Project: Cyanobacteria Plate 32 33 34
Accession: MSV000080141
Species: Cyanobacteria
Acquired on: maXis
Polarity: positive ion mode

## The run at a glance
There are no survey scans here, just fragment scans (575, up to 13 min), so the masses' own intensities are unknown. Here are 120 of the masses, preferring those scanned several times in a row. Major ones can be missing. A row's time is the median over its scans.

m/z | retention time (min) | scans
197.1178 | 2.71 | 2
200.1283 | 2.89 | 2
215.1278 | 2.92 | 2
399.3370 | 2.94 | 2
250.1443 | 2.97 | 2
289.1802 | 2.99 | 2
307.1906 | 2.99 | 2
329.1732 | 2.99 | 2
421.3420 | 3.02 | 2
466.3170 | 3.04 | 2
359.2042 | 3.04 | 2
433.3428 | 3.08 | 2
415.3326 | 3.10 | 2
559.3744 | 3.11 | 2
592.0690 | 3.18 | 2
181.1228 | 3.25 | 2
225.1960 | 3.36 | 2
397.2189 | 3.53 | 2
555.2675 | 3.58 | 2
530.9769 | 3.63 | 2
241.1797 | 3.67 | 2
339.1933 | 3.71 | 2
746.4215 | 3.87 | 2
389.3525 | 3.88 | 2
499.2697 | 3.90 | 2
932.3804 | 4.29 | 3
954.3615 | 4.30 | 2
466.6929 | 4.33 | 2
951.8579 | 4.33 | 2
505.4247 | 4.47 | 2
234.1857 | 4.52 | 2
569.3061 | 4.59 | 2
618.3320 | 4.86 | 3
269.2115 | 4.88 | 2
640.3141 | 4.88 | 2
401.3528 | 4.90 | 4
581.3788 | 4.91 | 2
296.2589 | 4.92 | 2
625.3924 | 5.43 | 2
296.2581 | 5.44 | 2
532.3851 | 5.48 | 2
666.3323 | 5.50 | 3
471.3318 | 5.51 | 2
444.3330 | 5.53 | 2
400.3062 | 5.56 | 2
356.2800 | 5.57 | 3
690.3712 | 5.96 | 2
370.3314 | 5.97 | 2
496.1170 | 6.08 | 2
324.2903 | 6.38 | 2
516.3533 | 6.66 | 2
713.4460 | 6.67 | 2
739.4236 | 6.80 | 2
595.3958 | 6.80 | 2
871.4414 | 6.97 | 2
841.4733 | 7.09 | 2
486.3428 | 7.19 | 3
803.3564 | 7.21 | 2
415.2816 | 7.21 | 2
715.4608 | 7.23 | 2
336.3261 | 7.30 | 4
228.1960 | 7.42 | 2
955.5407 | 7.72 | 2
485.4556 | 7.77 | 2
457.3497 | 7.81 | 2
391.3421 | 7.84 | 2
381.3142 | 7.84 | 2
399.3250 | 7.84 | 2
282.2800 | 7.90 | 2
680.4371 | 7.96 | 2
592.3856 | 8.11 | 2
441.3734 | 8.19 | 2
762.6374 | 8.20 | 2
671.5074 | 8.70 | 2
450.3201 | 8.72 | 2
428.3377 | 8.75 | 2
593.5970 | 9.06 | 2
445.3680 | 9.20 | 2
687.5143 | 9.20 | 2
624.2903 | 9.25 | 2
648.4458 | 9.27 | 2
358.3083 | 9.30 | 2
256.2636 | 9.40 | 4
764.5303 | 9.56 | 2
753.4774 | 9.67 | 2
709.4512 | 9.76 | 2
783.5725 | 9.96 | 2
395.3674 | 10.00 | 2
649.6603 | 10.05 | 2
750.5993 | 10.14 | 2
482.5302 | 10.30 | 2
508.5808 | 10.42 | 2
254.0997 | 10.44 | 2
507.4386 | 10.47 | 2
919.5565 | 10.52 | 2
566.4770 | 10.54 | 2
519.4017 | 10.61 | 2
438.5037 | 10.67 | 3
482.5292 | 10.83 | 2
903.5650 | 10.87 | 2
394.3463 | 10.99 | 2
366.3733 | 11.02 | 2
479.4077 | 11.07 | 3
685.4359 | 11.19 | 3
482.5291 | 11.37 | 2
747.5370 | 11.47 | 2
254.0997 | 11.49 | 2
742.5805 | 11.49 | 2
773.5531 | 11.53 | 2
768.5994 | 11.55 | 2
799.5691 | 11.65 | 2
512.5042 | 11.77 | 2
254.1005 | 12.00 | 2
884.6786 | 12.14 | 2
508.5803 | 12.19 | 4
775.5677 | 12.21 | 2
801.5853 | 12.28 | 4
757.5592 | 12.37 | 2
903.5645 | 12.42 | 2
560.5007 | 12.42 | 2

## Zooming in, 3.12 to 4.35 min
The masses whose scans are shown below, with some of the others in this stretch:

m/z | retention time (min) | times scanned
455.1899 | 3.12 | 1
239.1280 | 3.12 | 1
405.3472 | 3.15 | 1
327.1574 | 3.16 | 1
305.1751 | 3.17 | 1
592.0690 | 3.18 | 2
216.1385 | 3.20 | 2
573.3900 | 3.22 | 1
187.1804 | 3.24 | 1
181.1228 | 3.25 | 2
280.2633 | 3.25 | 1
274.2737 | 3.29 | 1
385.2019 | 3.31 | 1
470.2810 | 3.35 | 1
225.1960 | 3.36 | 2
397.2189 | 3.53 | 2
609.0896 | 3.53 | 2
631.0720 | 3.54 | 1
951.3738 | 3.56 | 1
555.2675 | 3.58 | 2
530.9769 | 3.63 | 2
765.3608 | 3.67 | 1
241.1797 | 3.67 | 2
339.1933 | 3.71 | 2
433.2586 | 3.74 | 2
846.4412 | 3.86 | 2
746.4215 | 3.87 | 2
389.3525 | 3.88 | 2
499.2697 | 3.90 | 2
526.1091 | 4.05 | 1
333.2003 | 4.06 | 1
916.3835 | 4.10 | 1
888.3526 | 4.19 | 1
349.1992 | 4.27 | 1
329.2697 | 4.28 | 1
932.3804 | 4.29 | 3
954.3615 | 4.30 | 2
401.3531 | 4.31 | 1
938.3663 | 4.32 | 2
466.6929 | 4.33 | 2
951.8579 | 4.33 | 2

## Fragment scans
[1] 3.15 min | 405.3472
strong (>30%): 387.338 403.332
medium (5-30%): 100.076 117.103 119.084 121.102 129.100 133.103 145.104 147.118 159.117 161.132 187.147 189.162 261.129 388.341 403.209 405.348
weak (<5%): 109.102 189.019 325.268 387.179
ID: Best ion formula, uncertain: C25H45N2O2+.
Assigned peaks:
  m/z 405.348 C25H45N2O2+ (precursor)
  m/z 387.338 C25H43N2O+
  m/z 189.162 C14H21+
  m/z 187.147 C14H19+
  m/z 161.132 C12H17+
  m/z 159.117 C12H15+
  m/z 147.118 C11H15+
  m/z 121.102 C9H13+
  m/z 119.084 C9H11+
  m/z 117.103 C5H13N2O+
  m/z 100.076 C5H10NO+

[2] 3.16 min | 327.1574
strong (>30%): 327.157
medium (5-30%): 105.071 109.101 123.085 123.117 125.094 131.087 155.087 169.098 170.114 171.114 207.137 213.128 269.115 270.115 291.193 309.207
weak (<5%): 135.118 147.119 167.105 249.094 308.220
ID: Best ion formula, uncertain: C18H24NaO4+.

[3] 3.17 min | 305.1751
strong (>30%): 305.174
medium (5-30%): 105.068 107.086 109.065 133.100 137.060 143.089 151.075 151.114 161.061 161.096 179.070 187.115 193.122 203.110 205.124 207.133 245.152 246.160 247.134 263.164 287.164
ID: Composition C18H25O4+; not identified further.
Assigned peaks:
  m/z 305.174 C18H25O4+ (precursor)
  m/z 287.164 C18H23O3+
  m/z 263.164 C16H23O3+
  m/z 247.134 C15H19O3+
  m/z 246.160 C16H22O2+•
  m/z 245.152 C16H21O2+
  m/z 193.122 C12H17O2+
  m/z 179.070 C10H11O3+
  m/z 161.096 C11H13O+
  m/z 151.075 C9H11O2+
  m/z 137.060 C8H9O2+
  m/z 109.065 C7H9O+
  m/z 107.086 C8H11+

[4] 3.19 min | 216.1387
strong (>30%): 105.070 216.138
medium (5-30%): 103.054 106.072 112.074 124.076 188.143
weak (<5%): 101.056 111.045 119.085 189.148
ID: Ion C14H18NO+, likely [M+H]+ of C14H17NO; structure open.
Assigned peaks:
  m/z 216.138 C14H18NO+ (precursor)
  m/z 188.143 C13H18N+
  m/z 124.076 C7H10NO+
  m/z 119.085 C9H11+
  m/z 105.070 C8H9+
  m/z 103.054 C8H7+

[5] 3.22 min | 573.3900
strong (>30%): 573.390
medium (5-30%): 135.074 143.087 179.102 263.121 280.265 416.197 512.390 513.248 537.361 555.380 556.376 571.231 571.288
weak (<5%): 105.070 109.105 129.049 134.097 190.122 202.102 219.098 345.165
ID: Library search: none. No confident formula. Losses from the precursor: H2O to 555.380. By mass alone: 134.097 C9H12N+, 105.070 C8H9+.

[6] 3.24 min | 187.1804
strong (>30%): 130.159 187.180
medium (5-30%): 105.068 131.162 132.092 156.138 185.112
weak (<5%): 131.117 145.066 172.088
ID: Ion C10H23N2O+, likely [M+H]+ of C10H22N2O; structure open. Likely class: Organic carbonic acids and derivatives.
Assigned peaks:
  m/z 187.180 C10H23N2O+ (precursor)
  m/z 156.138 C9H18NO+
  m/z 130.159 C8H20N+
Possible structures for C10H22N2O [M+H]+ (probability):
  1,1-dibutyl-3-methylurea, CCCCN(CCCC)C(=O)NC (14%)
  something else (86%)

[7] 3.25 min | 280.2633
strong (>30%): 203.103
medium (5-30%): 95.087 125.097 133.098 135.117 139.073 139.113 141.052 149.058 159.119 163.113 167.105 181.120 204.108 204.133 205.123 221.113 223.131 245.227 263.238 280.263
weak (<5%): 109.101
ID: Best ion formula, uncertain: C18H34NO+. Much of the strong signal is not assigned to this ion.

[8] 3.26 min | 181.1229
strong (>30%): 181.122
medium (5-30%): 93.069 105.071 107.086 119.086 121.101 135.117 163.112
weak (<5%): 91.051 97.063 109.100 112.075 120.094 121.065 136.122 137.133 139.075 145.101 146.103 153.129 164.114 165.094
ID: Likely Dihydroactinidiolide, CC1(C)CCCC2(C)OC(=O)C=C12 (C11H16O2, [M+H]+). Likely class: Benzofurans.
Assigned peaks:
  m/z 181.122 C11H17O2+ (precursor)
  m/z 163.112 C11H15O+
  m/z 145.101 C11H13+
  m/z 139.075 C8H11O2+
  m/z 137.133 C10H17+
  m/z 135.117 C10H15+
  m/z 121.101 C9H13+
  m/z 121.065 C8H9O+
  m/z 120.094 C9H12+•
  m/z 119.086 C9H11+
  m/z 109.100 C8H13+
  m/z 107.086 C8H11+
  m/z 105.071 C8H9+
  m/z 93.069 C7H9+
Possible structures for C11H16O2 [M+H]+ (probability):
  Dihydroactinidiolide, CC1(C)CCCC2(C)OC(=O)C=C12 (80%)
  something else (20%)

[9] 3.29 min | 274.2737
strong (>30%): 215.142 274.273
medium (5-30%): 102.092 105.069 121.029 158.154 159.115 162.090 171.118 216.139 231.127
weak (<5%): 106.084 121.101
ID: Best ion formula, uncertain: C16H36NO2+. A better scan would help confirm this.

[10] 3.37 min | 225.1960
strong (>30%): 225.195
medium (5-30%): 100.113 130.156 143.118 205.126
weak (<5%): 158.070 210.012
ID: [M+H]+ of C13H24N2O; best candidate, uncertain: Dicyclohexylurea, O=C(NC1CCCCC1)NC1CCCCC1.

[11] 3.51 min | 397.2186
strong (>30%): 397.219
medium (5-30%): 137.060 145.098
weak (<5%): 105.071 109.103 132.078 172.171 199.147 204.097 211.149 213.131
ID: Ion C19H34NaO7+, likely [M+Na]+ of C19H34O7; structure open. This ion alone may not settle the call.
Assigned peaks:
  m/z 397.219 C19H34NaO7+ (precursor)
  m/z 211.149 C16H19+
  m/z 137.060 C8H9O2+

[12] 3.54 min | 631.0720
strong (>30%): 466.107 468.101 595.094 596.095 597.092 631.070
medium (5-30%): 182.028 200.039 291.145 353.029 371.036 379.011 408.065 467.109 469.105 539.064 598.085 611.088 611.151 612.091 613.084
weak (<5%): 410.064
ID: Ion C24H30Cl2N2NaO8S2+, likely [M+Na]+ of C24H30Cl2N2O8S2; structure open. This ion alone may not settle the call.
Assigned peaks:
  m/z 631.070 C24H30Cl2N2NaO8S2+ (precursor)
  m/z 595.094 C24H29ClN2NaO8S2+
  m/z 182.028 C8H8NO2S+

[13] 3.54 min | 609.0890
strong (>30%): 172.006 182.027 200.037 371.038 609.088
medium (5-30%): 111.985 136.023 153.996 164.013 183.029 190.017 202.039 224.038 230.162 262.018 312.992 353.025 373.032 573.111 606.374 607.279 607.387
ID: Elutes with scan 12, and together they fit one molecule, C24H30Cl2N2O8S2, as [M+Na]+ there and [M+H]+ here. That would make the ion C24H31Cl2N2O8S2+.
Assigned peaks:
  m/z 609.088 C24H31Cl2N2O8S2+ (precursor)
  m/z 573.111 C24H30ClN2O8S2+
  m/z 373.032 C16H18ClO4S2+
  m/z 224.038 C10H10NO3S+
  m/z 200.037 C8H10NO3S+
  m/z 190.017 C6H8NO4S+
  m/z 182.027 C8H8NO2S+
  m/z 172.006 C6H6NO3S+
  m/z 153.996 C6H4NO2S+
  m/z 136.023 C3H6NO5+
  m/z 111.985 C4H2NOS+

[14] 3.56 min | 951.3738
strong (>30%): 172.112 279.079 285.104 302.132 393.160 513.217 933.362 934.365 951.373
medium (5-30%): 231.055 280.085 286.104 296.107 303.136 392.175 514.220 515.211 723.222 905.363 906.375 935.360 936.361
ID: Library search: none. No confident formula. Losses from the precursor: H2O to 933.362, CH2O2 to 905.363. By mass alone: 172.112 C12H14N+.

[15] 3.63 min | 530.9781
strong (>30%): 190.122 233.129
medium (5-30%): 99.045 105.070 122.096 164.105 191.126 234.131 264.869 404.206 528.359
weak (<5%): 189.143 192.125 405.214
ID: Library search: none. No confident formula. By mass alone: 122.096 C8H12N+, 105.070 C8H9+, 99.045 C5H7O2+.

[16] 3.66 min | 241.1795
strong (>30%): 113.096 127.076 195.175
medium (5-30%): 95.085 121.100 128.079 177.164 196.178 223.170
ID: Best ion formula, uncertain: C14H25O3+.
Assigned peaks:
  m/z 223.170 C14H23O2+
  m/z 195.175 C13H23O+
  m/z 177.164 C13H21+
  m/z 127.076 C7H11O2+
  m/z 121.100 C9H13+
  m/z 113.096 C7H13O+
  m/z 95.085 C7H11+

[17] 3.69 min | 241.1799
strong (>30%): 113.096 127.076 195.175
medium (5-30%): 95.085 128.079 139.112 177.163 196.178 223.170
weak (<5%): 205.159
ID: Best ion formula, uncertain: C14H25O3+.
Assigned peaks:
  m/z 223.170 C14H23O2+
  m/z 205.159 C14H21O+
  m/z 195.175 C13H23O+
  m/z 177.163 C13H21+
  m/z 139.112 C9H15O+
  m/z 127.076 C7H11O2+
  m/z 113.096 C7H13O+
  m/z 95.085 C7H11+

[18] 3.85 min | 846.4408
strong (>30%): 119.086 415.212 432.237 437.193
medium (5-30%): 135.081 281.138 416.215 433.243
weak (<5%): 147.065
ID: Best ion formula, uncertain: C48H64NO12+. This ion alone may not settle the call.
Assigned peaks:
  m/z 437.193 C26H29O6+
  m/z 432.237 C24H34NO6+
  m/z 415.212 C24H31O6+
  m/z 281.138 C15H21O5+
  m/z 147.065 C6H11O4+
  m/z 135.081 C9H11O+
  m/z 119.086 C9H11+

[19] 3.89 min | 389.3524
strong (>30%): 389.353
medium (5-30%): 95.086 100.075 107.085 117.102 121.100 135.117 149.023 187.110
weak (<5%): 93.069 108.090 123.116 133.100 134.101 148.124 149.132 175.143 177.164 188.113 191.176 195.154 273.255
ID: Best ion formula, uncertain: C25H45N2O+.
Assigned peaks:
  m/z 389.353 C25H45N2O+ (precursor)
  m/z 187.110 C13H15O+
  m/z 177.164 C13H21+
  m/z 149.132 C11H17+
  m/z 148.124 C11H16+•
  m/z 135.117 C10H15+
  m/z 133.100 C10H13+
  m/z 123.116 C9H15+
  m/z 117.102 C5H13N2O+
  m/z 107.085 C8H11+
  m/z 100.075 C5H10NO+
  m/z 95.086 C7H11+
  m/z 93.069 C7H9+

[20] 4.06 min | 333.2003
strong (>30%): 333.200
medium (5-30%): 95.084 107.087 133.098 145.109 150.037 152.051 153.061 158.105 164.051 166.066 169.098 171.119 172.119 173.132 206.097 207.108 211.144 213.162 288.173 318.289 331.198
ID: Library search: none. No confident formula. By mass alone: 173.132 C13H17+.

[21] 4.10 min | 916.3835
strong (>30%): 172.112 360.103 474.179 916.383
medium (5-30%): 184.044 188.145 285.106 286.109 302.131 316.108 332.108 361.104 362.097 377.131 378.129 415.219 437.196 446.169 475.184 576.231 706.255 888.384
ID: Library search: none. No confident formula. Losses from the precursor: CO to 888.384. By mass alone: 172.112 C12H14N+.

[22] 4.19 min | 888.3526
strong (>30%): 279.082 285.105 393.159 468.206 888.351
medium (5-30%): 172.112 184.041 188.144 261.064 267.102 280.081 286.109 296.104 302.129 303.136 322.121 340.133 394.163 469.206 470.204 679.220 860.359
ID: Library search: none. No confident formula. Losses from the precursor: CO to 860.359. By mass alone: 172.112 C12H14N+.

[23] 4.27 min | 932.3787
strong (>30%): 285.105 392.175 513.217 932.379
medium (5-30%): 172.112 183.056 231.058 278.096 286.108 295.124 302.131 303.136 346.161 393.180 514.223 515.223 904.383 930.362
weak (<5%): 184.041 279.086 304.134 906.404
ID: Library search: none. No confident formula. Losses from the precursor: CO to 904.383. By mass alone: 172.112 C12H14N+.

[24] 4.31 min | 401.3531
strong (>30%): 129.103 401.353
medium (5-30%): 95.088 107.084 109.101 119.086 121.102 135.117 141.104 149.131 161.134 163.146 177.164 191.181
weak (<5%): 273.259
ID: Ion C26H45N2O+, likely [M+H]+ of C26H44N2O; structure open.
Assigned peaks:
  m/z 401.353 C26H45N2O+ (precursor)
  m/z 273.259 C20H33+
  m/z 177.164 C13H21+
  m/z 149.131 C11H17+
  m/z 135.117 C10H15+
  m/z 129.103 C6H13N2O+
  m/z 121.102 C9H13+
  m/z 119.086 C9H11+
  m/z 109.101 C8H13+

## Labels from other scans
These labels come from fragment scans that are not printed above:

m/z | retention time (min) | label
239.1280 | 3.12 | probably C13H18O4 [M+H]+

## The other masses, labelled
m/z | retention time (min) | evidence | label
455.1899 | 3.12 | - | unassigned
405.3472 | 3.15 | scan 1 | tentatively C25H45N2O2+
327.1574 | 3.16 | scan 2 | tentatively C18H24NaO4+
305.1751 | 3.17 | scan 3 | C18H25O4+
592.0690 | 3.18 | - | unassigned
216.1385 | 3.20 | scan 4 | probably C14H17NO [M+H]+
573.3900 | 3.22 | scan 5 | unassigned
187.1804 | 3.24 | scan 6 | probably C10H22N2O [M+H]+
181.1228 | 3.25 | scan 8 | likely Dihydroactinidiolide, C11H16O2 [M+H]+
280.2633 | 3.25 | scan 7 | tentatively C18H34NO+ (the spectrum may be mixed)
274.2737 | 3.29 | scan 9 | tentatively C16H36NO2+
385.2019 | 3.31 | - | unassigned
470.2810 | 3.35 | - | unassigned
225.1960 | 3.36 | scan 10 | tentatively Dicyclohexylurea, C13H24N2O [M+H]+, usually a lab contaminant
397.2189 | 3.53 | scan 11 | probably C19H34O7 [M+Na]+
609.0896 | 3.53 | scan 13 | probably C24H30Cl2N2O8S2 [M+H]+
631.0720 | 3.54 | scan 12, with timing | probably [M+Na]+ of the molecule that gives 609.0896 (C24H30Cl2N2O8S2)
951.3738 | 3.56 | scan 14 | unassigned
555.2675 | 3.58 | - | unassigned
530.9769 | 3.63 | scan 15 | unassigned
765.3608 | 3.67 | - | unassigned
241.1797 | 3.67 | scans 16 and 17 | tentatively C14H25O3+
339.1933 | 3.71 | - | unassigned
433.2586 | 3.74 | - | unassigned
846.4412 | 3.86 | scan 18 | tentatively C48H64NO12+
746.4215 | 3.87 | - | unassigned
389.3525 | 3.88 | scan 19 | tentatively C25H45N2O+
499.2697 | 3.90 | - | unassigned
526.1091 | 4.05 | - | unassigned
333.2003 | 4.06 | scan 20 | unassigned
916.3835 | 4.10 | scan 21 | unassigned
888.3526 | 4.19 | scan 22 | unassigned
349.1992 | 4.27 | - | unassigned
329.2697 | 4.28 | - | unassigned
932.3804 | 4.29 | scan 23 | unassigned
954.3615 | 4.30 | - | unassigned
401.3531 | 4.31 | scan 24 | probably C26H44N2O [M+H]+
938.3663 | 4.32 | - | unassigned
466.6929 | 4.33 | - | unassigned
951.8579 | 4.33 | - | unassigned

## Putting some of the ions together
- At 3.53 min, 2 masses probably come from one molecule, C24H30Cl2N2O8S2: 609.0896 [M+H]+ and 631.0720 [M+Na]+.